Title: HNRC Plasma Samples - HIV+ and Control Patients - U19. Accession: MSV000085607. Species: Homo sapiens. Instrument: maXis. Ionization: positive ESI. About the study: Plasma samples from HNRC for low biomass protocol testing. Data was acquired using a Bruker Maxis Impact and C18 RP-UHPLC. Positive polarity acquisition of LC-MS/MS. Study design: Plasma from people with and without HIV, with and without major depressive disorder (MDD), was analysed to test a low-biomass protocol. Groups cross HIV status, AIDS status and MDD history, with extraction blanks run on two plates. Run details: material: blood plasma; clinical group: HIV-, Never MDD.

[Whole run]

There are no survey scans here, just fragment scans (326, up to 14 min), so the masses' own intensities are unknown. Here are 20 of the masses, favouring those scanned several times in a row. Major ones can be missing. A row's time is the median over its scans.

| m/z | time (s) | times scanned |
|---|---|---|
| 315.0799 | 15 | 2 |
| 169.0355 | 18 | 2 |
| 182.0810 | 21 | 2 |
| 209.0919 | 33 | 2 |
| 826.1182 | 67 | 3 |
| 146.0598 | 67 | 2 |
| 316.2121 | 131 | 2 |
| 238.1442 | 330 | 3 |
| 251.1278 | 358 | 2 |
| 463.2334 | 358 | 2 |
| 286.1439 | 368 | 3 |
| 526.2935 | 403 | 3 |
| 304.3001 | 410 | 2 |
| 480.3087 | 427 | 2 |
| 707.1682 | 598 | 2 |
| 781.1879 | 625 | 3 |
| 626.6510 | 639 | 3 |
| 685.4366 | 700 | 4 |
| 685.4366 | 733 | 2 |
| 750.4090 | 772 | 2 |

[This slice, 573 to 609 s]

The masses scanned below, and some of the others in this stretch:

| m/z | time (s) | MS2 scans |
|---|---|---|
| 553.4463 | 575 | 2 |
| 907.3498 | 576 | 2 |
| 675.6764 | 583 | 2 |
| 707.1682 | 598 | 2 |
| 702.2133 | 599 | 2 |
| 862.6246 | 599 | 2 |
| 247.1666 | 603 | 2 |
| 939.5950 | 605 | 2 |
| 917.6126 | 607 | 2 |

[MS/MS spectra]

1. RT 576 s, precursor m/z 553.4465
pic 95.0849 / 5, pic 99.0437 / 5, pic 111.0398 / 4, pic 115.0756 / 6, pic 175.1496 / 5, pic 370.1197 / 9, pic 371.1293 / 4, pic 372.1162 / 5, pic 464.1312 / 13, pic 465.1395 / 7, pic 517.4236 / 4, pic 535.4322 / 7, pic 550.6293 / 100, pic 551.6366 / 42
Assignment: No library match. No confident formula. Fragments with one fitting formula: 115.0756 C6H11O2+, 95.0849 C7H11+.

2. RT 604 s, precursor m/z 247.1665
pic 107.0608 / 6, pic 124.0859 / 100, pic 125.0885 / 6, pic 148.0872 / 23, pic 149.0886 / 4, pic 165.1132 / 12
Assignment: Best ion formula, uncertain: C12H19N6+. (p = 0.74).
Peak assignments: 107.0608 = C6H7N2+; 124.0859 = C6H10N3+; 148.0872 = C8H10N3+; 165.1132 = C8H13N4+

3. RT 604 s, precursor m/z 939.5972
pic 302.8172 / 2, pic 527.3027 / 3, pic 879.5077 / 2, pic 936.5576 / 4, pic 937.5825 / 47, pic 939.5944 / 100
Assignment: Best ion formula, uncertain: C49H89NaO13P+. A better scan would help confirm this.

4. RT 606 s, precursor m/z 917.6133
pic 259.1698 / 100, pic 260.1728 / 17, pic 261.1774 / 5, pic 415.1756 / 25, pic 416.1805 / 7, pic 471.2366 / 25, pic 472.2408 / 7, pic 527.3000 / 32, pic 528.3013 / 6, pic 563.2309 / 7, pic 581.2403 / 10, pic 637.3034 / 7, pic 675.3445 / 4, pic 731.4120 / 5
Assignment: [M+H]+ of C56H84O10, probably CC(C)(C)c1cc(CCC(=O)OCC(CO)(COC(=O)CCc2cc(C(C)(C)C)c(O)c(C(C)(C)C)c2)COC(=O)CCc2cc(C(C)(C)C)c(O)c(C(C)(C)C)c2)cc(C(C)(C)C)c1O. (p = 0.72).
Peak assignments: 259.1698 = C17H23O2+; 415.1756 = C23H27O7+; 471.2366 = C27H35O7+; 527.3000 = C31H43O7+; 731.4120 = C44H59O9+
Chance of each structure for C56H84O10 [M+H]+: CC(C)(C)c1cc(CCC(=O)OCC(CO)(COC(=O)CCc2cc(C(C)(C)C)c(O)c(C(C)(C)C)c2)COC(=O)CCc2cc(C(C)(C)C)c(O)c(C(C)(C)C)c2)cc(C(C)(C)C)c1O: 0.72; not listed: 0.28

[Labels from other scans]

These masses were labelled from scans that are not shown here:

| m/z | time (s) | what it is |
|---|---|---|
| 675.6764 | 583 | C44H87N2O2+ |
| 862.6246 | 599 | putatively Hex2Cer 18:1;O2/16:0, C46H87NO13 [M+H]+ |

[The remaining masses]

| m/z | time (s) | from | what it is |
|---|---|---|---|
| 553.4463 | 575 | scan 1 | unknown |
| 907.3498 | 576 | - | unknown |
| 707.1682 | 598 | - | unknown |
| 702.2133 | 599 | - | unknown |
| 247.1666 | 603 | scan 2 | tentatively C12H19N6+ |
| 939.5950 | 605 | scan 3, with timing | tentatively C49H89NaO13P+, though it may just be [M+Na]+ of the molecule that gives 917.6126 (C56H84O10), usually a lab contaminant |
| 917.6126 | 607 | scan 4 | likely CC(C)(C)c1cc(CCC(=O)OCC(CO)(COC(=O)CCc2cc(C(C)(C)C)c(O)c(C(C)(C)C)c2)COC(=O)CCc2cc(C(C)(C)C)c(O)c(C(C)(C)C)c2)cc(C(C)(C)C)c1O, C56H84O10 [M+H]+, usually a lab contaminant |